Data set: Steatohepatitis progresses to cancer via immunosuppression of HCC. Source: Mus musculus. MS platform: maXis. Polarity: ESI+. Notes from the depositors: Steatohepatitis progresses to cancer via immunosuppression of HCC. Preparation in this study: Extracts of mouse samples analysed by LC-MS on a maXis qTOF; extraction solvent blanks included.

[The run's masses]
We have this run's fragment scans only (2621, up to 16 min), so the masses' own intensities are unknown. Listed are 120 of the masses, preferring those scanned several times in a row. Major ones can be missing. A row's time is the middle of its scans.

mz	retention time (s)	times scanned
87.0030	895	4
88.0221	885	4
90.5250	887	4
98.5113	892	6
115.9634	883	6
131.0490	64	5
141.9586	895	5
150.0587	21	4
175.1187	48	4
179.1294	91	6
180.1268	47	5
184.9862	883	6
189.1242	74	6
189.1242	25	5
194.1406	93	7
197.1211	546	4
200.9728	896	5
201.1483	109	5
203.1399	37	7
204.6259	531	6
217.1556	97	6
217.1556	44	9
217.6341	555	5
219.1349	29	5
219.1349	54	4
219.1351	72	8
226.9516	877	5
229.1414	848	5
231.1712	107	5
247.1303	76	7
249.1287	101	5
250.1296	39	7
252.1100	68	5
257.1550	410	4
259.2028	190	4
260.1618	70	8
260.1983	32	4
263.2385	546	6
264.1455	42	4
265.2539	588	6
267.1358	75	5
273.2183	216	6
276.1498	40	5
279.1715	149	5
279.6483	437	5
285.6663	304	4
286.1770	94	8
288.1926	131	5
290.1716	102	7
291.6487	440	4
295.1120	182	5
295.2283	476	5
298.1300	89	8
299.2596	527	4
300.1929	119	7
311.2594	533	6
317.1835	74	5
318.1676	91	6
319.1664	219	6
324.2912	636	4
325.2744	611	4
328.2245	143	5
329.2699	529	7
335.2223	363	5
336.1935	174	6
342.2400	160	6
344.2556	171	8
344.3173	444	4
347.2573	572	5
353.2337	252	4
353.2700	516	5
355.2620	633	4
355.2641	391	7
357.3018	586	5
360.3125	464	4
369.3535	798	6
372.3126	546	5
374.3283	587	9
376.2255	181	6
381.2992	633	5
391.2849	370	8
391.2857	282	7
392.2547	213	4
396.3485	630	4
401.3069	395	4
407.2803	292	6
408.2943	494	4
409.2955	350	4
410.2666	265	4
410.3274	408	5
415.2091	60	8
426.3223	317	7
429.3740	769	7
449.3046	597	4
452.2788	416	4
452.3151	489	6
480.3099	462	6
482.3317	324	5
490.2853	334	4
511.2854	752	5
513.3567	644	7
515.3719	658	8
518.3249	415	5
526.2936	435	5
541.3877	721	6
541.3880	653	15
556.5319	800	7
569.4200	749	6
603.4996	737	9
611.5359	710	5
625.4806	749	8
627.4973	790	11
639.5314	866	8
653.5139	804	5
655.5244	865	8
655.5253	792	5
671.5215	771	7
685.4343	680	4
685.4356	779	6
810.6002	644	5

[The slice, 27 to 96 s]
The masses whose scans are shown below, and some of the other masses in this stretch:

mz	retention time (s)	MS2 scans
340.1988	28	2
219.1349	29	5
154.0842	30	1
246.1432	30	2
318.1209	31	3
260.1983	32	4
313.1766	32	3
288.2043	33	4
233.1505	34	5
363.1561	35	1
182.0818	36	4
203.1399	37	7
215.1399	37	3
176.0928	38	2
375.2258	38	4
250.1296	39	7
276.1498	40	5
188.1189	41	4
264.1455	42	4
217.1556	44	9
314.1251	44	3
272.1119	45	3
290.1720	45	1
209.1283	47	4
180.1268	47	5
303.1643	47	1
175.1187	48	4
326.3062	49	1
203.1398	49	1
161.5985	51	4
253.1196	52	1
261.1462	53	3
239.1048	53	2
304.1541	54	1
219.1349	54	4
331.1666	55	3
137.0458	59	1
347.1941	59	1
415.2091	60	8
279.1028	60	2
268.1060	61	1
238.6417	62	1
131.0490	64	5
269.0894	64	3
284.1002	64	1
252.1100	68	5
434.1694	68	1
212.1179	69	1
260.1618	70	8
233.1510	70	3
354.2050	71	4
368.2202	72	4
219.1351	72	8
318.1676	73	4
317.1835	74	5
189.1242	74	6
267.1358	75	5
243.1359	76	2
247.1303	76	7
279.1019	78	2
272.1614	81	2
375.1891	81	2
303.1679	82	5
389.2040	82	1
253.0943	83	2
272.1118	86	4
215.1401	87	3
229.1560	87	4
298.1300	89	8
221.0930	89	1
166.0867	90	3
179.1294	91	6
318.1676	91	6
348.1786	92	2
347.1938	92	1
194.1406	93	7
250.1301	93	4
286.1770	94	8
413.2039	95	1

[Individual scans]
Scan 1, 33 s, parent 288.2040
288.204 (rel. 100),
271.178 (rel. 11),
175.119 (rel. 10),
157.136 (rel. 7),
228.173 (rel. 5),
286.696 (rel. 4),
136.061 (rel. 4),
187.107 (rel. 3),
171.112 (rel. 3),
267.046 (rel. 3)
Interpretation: Tentative composition C12H26N5O3+. A better scan would help confirm this.

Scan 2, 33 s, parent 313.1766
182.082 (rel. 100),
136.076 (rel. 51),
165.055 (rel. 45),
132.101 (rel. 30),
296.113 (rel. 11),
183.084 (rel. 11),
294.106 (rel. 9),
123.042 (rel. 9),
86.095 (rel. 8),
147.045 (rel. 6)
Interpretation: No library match. Candidate ion formulas, none certain: C15H25N2O5+ 0.31.

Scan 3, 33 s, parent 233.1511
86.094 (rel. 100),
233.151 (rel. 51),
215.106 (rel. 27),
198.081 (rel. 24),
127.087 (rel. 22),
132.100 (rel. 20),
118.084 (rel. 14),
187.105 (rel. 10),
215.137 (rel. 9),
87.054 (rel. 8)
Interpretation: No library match. No confident formula.

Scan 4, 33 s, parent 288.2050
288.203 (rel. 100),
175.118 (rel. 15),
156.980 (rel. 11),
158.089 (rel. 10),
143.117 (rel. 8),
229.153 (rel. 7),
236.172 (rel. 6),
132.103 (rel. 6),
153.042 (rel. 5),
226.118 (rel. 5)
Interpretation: Tentative composition C12H26N5O3+. A better scan would help confirm this.

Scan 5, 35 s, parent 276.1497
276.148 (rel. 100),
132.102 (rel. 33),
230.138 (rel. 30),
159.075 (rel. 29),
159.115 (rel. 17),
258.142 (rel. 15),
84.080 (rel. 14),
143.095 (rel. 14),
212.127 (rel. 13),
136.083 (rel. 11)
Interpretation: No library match. No confident formula. By mass alone: 132.102 C6H14NO2+, 84.080 C5H10N+. Often a marker: 84.080 (lysine or pipecolate immonium); isomers are possible.

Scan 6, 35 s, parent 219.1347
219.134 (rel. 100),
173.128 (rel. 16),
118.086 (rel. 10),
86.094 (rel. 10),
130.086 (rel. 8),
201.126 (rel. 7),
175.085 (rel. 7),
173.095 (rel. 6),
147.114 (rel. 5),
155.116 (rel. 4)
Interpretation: Ion formula C9H19N2O4+; adduct and structure open.

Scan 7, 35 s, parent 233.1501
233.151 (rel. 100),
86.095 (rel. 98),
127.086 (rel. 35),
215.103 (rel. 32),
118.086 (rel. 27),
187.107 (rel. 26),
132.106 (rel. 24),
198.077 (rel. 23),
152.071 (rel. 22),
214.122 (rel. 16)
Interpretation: Tentative composition C10H21N2O4+.

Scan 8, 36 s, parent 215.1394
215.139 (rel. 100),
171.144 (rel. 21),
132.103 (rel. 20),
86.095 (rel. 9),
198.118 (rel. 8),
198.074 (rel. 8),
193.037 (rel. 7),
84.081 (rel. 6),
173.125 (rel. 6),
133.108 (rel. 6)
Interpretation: Ion formula C10H19N2O3+; adduct and structure open. A better scan would help confirm this.

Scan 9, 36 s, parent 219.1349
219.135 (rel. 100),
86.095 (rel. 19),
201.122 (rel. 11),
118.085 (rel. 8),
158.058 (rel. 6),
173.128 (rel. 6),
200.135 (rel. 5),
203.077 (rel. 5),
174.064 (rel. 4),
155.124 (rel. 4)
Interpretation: Ion formula C9H19N2O4+; adduct and structure open. A better scan would help confirm this.

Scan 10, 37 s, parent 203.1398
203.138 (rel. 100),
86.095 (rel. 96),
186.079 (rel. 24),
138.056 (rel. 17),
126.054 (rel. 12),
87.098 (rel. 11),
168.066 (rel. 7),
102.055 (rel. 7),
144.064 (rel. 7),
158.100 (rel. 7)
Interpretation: Ion C9H19N2O3+, likely [M+H]+ of C9H18N2O3; structure open. Much of the strong signal is not assigned to this ion.

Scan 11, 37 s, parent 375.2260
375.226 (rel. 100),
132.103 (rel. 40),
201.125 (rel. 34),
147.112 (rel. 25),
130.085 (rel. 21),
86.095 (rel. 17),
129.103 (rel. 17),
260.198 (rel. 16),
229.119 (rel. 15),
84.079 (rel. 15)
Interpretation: Tentative composition C16H31N4O6+. Confidence 0.58.
Fragment ions:
375.226: precursor
229.119: C10H17N2O4+
201.125: C12H15N3+•
132.103: C6H14NO2+
129.103: C6H13N2O+
Chance of each structure for C16H30N4O6 [M+H]+:
aspartylisoleucyllysine, CCC(C)C(NC(=O)C(N)CC(=O)O)C(=O)NC(CCCCN)C(=O)O, p=0.14
aspartylleucyllysine, CC(C)CC(NC(=O)C(N)CC(=O)O)C(=O)NC(CCCCN)C(=O)O, p=0.07
leucylaspartyllysine, CC(C)CC(N)C(=O)NC(CC(=O)O)C(=O)NC(CCCCN)C(=O)O, p=0.04
other, p=0.75

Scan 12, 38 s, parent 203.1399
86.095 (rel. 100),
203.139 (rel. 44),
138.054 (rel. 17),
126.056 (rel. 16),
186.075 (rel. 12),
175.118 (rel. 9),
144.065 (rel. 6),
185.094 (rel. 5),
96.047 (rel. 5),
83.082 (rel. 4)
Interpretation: Ion formula C9H19N2O3+; adduct and structure open. A better scan would help confirm this.

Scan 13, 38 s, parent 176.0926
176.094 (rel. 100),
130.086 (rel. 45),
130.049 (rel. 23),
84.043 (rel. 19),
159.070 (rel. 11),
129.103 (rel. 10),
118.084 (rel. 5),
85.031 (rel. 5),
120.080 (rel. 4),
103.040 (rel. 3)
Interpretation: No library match. No confident formula. Mass differences fit CH2O2 to 130.086, C2H6O to 130.049. By mass alone: 130.049 C5H8NO3+, 120.080 C8H10N+, 103.040 C4H7O3+.

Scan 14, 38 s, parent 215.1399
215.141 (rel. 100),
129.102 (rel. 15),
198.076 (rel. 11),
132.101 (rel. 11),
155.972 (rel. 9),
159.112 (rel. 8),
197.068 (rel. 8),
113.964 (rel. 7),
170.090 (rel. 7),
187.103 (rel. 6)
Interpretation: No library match. No confident formula.

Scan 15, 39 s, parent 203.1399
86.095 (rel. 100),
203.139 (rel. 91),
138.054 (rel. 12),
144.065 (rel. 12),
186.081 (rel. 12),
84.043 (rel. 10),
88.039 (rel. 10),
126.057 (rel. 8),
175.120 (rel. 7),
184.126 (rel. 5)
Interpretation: Ion formula C9H19N2O3+; adduct and structure open.

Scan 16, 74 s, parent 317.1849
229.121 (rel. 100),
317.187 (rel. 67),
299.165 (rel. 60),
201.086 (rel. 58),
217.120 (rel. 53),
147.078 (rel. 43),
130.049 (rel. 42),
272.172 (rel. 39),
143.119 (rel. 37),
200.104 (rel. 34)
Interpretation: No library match. No confident formula. By mass alone: 143.119 C7H15N2O+, 130.049 C5H8NO3+.

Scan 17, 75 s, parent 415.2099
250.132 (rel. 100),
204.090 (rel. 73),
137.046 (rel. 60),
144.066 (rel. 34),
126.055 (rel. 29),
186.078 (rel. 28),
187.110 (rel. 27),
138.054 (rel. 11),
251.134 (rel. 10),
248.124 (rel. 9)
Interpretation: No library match. No confident formula. By mass alone: 144.066 C6H10NO3+.

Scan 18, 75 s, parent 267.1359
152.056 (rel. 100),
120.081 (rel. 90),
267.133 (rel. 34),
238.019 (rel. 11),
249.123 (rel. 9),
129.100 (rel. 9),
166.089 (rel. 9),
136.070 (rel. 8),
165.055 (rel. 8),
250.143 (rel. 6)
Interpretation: Tentative composition C13H19N2O4+. A better scan would help confirm this.

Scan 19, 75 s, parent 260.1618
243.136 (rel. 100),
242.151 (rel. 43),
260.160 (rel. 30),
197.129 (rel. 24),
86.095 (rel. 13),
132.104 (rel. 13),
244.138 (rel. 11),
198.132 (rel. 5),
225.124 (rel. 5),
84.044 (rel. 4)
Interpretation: Ion formula C11H22N3O4+; adduct and structure open. A better scan would help confirm this.

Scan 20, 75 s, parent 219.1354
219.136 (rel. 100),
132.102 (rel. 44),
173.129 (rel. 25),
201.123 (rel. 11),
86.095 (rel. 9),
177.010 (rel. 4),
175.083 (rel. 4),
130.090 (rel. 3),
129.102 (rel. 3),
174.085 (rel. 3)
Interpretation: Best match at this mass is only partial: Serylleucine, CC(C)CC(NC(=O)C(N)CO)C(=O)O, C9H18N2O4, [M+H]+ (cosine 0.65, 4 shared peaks). Candidate ion formulas, none certain: C9H19N2O4+ 0.82. Top candidate: [M+H]+ of C9H18N2O4. Under C9H19N2O4+: fragment formulas: 201.123 C9H17N2O3+, 173.129 C8H17N2O2+, 132.102 C6H14NO2+, 129.102 C6H13N2O+. Mass differences fit H2O to 201.123, CH2O2 to 173.129.

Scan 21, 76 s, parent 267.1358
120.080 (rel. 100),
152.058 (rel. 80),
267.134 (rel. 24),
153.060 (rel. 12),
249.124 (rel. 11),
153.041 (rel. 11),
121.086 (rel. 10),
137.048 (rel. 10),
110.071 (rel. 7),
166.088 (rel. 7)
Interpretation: Ion C13H19N2O4+, likely [M+H]+ of C13H18N2O4; structure open. A better scan would help confirm this. Confidence 0.74.
Fragment ions:
267.134: precursor
249.124: C13H17N2O3+ loss of H2O
153.041: C7H7NO3+•
152.058: C7H8N2O2+•
137.048: C7H7NO2+•
120.080: C8H10N+

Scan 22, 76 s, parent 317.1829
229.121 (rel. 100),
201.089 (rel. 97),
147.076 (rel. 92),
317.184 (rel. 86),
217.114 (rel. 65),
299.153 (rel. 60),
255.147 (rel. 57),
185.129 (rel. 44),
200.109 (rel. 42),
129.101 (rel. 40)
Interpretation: Tentative composition C13H25N4O5+. A better scan would help confirm this.

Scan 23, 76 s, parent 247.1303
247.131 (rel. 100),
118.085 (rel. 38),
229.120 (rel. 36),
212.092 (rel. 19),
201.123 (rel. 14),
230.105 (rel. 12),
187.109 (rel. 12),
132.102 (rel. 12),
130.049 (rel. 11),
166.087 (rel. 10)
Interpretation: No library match. No confident formula. Mass differences fit H2O + NH3 to 212.092, CH2O2 to 201.123, C2H4O2 to 187.109. By mass alone: 132.102 C6H14NO2+.

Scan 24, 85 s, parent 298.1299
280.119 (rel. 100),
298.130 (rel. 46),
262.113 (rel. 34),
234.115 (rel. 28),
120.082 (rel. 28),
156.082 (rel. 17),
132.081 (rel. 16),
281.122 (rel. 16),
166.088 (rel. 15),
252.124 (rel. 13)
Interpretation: Tentative composition C14H20NO6+. Confidence 0.81.
Fragment ions:
298.130: precursor
280.119: C14H18NO5+ loss of H2O
252.124: C13H18NO4+ loss of CH2O2
132.081: C9H10N+

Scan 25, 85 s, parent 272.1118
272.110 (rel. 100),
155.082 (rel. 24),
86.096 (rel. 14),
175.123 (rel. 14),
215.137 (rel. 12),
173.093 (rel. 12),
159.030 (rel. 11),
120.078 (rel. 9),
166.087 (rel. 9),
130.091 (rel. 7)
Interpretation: Tentative composition C10H19NNaO6+. Another ion of the same compound would help confirm this.

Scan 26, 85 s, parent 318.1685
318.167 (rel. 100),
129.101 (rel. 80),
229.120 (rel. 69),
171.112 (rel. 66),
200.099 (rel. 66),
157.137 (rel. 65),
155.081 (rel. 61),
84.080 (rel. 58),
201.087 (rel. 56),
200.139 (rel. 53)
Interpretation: Ion C13H24N3O6+, likely [M+H]+ of C13H23N3O6; structure open. A better scan would help confirm this. Confidence 0.89.
Fragment ions:
318.167: precursor
229.120: C13H15N3O+•
201.087: C8H13N2O4+
200.139: C9H18N3O2+
171.112: C8H15N2O2+
155.081: C7H11N2O2+

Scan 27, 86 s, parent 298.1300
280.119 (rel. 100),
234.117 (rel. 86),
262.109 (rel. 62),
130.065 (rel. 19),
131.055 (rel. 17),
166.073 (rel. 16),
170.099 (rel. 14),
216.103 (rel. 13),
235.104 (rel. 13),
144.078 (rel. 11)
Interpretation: Tentative composition C14H20NO6+. Confidence 0.80.
Fragment ions:
280.119: C14H18NO5+ loss of H2O
262.109: C14H16NO4+ loss of 2 H2O
216.103: C13H14NO2+
130.065: C9H8N+

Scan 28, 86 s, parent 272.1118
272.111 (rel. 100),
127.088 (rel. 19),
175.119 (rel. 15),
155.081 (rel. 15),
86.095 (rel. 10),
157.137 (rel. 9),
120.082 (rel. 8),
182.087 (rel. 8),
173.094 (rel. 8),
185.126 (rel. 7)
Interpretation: Tentative composition C10H19NNaO6+. Another ion of the same compound would help confirm this.

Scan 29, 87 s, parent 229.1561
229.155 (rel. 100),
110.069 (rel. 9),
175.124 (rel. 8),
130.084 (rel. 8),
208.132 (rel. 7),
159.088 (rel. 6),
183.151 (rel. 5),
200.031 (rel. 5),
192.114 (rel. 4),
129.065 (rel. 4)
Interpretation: Tentative composition C11H21N2O3+. A better scan would help confirm this.

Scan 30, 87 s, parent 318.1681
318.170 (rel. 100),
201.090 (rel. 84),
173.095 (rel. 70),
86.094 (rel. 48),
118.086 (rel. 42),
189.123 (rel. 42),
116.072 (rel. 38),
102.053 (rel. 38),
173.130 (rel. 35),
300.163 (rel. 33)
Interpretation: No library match. No confident formula. By mass alone: 118.086 C5H12NO2+.

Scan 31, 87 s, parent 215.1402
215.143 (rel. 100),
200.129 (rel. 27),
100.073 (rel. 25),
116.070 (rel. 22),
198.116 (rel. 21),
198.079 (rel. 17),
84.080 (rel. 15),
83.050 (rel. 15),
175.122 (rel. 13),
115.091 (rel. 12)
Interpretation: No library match. No confident formula. By mass alone: 116.070 C5H10NO2+, 83.050 C5H7O+.

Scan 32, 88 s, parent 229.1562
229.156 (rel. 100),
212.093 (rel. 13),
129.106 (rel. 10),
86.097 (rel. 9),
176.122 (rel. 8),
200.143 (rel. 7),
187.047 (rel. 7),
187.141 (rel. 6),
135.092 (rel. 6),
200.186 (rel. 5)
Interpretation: Tentative composition C11H21N2O3+. A better scan would help confirm this.

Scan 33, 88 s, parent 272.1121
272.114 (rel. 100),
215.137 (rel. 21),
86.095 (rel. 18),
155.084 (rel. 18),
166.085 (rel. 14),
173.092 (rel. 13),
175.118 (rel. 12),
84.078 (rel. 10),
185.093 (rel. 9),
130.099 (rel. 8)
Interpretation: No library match. No confident formula.

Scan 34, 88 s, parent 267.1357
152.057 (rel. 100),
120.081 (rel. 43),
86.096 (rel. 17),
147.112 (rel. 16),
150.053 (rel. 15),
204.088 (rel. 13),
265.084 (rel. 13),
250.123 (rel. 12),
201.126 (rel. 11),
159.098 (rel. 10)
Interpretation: Tentative composition C13H19N2O4+. A better scan would help confirm this. Confidence 0.72.
Fragment ions:
152.057: C7H8N2O2+•
147.112: C6H15N2O2+
120.081: C8H10N+
86.096: C5H12N+

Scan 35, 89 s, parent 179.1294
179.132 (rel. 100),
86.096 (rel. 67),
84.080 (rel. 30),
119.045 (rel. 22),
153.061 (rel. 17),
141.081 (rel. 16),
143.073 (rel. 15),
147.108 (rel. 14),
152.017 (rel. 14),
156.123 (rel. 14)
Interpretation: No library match. No confident formula. By mass alone: 86.096 C5H12N+. Often a marker: 86.096 (leucine or isoleucine immonium); isomers are possible.

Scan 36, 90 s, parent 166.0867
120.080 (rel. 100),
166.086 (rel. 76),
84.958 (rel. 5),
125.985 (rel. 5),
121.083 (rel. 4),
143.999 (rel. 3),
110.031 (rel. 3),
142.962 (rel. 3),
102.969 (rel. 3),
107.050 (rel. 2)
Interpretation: [M+H]+ of C9H11NO2, probably Phenylalanine, NC(Cc1ccccc1)C(=O)O. Confidence 0.85. Class: Carboxylic acids and derivatives. A better scan would help confirm this.
Fragment ions:
166.086: precursor
120.080: C8H10N+ phenylalanine immonium
Chance of each structure for C9H11NO2 [M+H]+:
Phenylalanine, NC(Cc1ccccc1)C(=O)O, p=0.85
other, p=0.15

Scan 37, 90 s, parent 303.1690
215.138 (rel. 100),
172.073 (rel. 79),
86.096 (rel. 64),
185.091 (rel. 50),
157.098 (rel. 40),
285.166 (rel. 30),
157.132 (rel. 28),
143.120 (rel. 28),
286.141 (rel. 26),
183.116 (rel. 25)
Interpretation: [M+Na]+ of C15H24N2O3; best candidate, uncertain: Mefexamide, CCN(CC)CCNC(=O)COc1ccc(OC)cc1. Confidence 0.56.
Fragment ions:
286.141: C15H21NNaO3+ loss of NH3
185.091: C8H13N2O3+
183.116: C14H15+
172.073: C9H11NNaO+
157.132: C8H17N2O+
86.096: C5H12N+
Chance of each structure for C15H24N2O3 [M+Na]+:
Mefexamide, CCN(CC)CCNC(=O)COc1ccc(OC)cc1, p=0.56
other, p=0.44

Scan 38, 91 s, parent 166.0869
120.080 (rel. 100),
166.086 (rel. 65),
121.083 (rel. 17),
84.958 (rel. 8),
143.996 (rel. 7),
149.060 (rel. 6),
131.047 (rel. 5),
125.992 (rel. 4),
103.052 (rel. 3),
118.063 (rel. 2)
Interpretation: [M+H]+ of C9H11NO2, probably Phenylalanine, NC(Cc1ccccc1)C(=O)O. Confidence 0.83. Class: Carboxylic acids and derivatives. A better scan would help confirm this.
Fragment ions:
166.086: precursor
149.060: C9H9O2+ loss of NH3
120.080: C8H10N+ phenylalanine immonium
Chance of each structure for C9H11NO2 [M+H]+:
Phenylalanine, NC(Cc1ccccc1)C(=O)O, p=0.83
other, p=0.17

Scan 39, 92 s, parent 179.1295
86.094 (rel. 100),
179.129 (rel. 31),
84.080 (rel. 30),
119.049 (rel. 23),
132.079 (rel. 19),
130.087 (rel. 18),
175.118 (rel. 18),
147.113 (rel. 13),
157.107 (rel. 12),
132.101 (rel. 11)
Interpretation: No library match. No confident formula. By mass alone: 84.080 C5H10N+. Often a marker: 84.080 (lysine or pipecolate immonium); isomers are possible.

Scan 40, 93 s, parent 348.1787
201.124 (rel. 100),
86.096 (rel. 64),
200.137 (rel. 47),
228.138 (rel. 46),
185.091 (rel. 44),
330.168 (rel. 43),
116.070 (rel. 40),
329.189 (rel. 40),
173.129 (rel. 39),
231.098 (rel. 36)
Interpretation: Ion C14H26N3O7+, likely [M+H]+ of C14H25N3O7; structure open. Confidence 0.88. Class: Polypeptides. A better scan would help confirm this.
Fragment ions:
231.098: C9H15N2O5+
201.124: C9H17N2O3+
185.091: C8H13N2O3+
173.129: C8H17N2O2+
116.070: C5H10NO2+
86.096: C5H12N+

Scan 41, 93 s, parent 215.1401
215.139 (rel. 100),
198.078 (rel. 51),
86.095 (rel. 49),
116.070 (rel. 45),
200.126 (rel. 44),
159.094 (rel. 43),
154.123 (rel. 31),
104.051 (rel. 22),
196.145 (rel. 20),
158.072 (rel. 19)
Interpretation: Ion formula C10H19N2O3+; adduct and structure open. A better scan would help confirm this. Much of the strong signal is not assigned to this ion.

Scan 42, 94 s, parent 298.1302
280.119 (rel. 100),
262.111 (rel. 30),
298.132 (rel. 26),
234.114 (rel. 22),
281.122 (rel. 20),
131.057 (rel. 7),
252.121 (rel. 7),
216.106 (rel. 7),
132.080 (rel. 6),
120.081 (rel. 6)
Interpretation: Ion C14H20NO6+, likely [M+H]+ of C14H19NO6; structure open. A better scan would help confirm this. Confidence 0.86.
Fragment ions:
280.119: C14H18NO5+ loss of H2O
234.114: C13H16NO3+ loss of CH2O2 + H2O
132.080: C9H10N+
120.081: C8H10N+

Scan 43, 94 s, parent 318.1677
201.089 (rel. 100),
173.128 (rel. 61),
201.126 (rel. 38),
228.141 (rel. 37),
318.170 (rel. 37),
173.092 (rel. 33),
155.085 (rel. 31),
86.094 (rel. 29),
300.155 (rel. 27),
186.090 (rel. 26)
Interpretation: Ion C13H24N3O6+, likely [M+H]+ of C13H23N3O6; structure open. A better scan would help confirm this. Confidence 0.93.
Fragment ions:
300.155: C13H22N3O5+ loss of H2O
201.126: C12H15N3+•
201.089: C11H11N3O+•
173.128: C8H17N2O2+
173.092: C7H13N2O3+
155.085: C12H11+

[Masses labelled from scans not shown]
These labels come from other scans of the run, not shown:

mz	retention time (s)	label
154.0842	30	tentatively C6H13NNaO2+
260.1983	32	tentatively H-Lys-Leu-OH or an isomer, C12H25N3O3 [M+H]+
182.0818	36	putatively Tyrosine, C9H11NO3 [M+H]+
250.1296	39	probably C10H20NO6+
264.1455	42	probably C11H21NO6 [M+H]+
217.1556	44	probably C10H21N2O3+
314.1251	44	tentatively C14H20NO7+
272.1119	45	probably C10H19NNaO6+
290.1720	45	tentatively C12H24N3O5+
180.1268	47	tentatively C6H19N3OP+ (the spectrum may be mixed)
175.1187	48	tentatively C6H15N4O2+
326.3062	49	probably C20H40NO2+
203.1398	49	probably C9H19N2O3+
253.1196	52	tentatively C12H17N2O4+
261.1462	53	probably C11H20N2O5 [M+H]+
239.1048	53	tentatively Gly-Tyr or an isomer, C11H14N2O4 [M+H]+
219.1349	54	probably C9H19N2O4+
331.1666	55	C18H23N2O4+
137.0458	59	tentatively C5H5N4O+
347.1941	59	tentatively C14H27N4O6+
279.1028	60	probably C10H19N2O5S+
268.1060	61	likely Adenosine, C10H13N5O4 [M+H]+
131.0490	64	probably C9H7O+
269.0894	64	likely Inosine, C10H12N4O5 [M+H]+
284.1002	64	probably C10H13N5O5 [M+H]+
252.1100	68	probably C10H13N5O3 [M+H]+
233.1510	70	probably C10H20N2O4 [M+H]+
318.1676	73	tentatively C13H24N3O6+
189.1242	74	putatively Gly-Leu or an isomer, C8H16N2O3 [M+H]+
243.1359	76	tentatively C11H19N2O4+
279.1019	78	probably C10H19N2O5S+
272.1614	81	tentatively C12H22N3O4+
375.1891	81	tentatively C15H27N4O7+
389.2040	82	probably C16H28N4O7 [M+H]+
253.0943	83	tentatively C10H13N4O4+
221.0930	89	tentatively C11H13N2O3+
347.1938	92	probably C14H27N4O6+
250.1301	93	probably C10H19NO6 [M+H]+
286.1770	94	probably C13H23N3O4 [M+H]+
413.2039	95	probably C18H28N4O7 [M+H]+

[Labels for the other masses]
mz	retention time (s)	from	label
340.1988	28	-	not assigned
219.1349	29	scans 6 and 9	probably C9H19N2O4+
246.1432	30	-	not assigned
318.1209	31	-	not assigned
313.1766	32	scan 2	not assigned
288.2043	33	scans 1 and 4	tentatively C12H26N5O3+
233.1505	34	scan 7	tentatively C10H21N2O4+
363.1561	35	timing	probably [2M+H]+ of the molecule that gives 182.0818 (putatively Tyrosine)
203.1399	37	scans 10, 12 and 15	probably C9H18N2O3 [M+H]+ (the spectrum may be mixed)
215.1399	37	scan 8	probably C10H19N2O3+
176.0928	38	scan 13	not assigned
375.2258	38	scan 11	tentatively C16H31N4O6+
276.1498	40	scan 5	not assigned
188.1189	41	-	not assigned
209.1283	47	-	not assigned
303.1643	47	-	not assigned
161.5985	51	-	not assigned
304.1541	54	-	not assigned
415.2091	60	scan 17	not assigned
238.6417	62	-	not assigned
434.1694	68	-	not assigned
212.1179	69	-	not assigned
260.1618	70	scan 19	probably C11H22N3O4+
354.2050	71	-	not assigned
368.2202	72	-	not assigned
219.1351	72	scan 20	not assigned
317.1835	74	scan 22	tentatively C13H25N4O5+
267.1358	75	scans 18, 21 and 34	probably C13H18N2O4 [M+H]+
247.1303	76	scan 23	not assigned
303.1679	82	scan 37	tentatively Mefexamide, C15H24N2O3 [M+Na]+
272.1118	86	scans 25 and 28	tentatively C10H19NNaO6+
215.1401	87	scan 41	probably C10H19N2O3+ (the spectrum may be mixed)
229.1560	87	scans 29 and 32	tentatively C11H21N2O3+
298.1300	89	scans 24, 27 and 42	probably C14H19NO6 [M+H]+
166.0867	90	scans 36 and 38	likely Phenylalanine, C9H11NO2 [M+H]+
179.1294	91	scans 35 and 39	not assigned
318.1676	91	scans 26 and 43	probably C13H23N3O6 [M+H]+
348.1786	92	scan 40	probably C14H25N3O7 [M+H]+
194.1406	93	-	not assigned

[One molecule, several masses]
- At 36 s, 2 masses probably come from one molecule, putatively Tyrosine (C9H11NO3): 182.0818 [M+H]+ and 363.1561 [2M+H]+.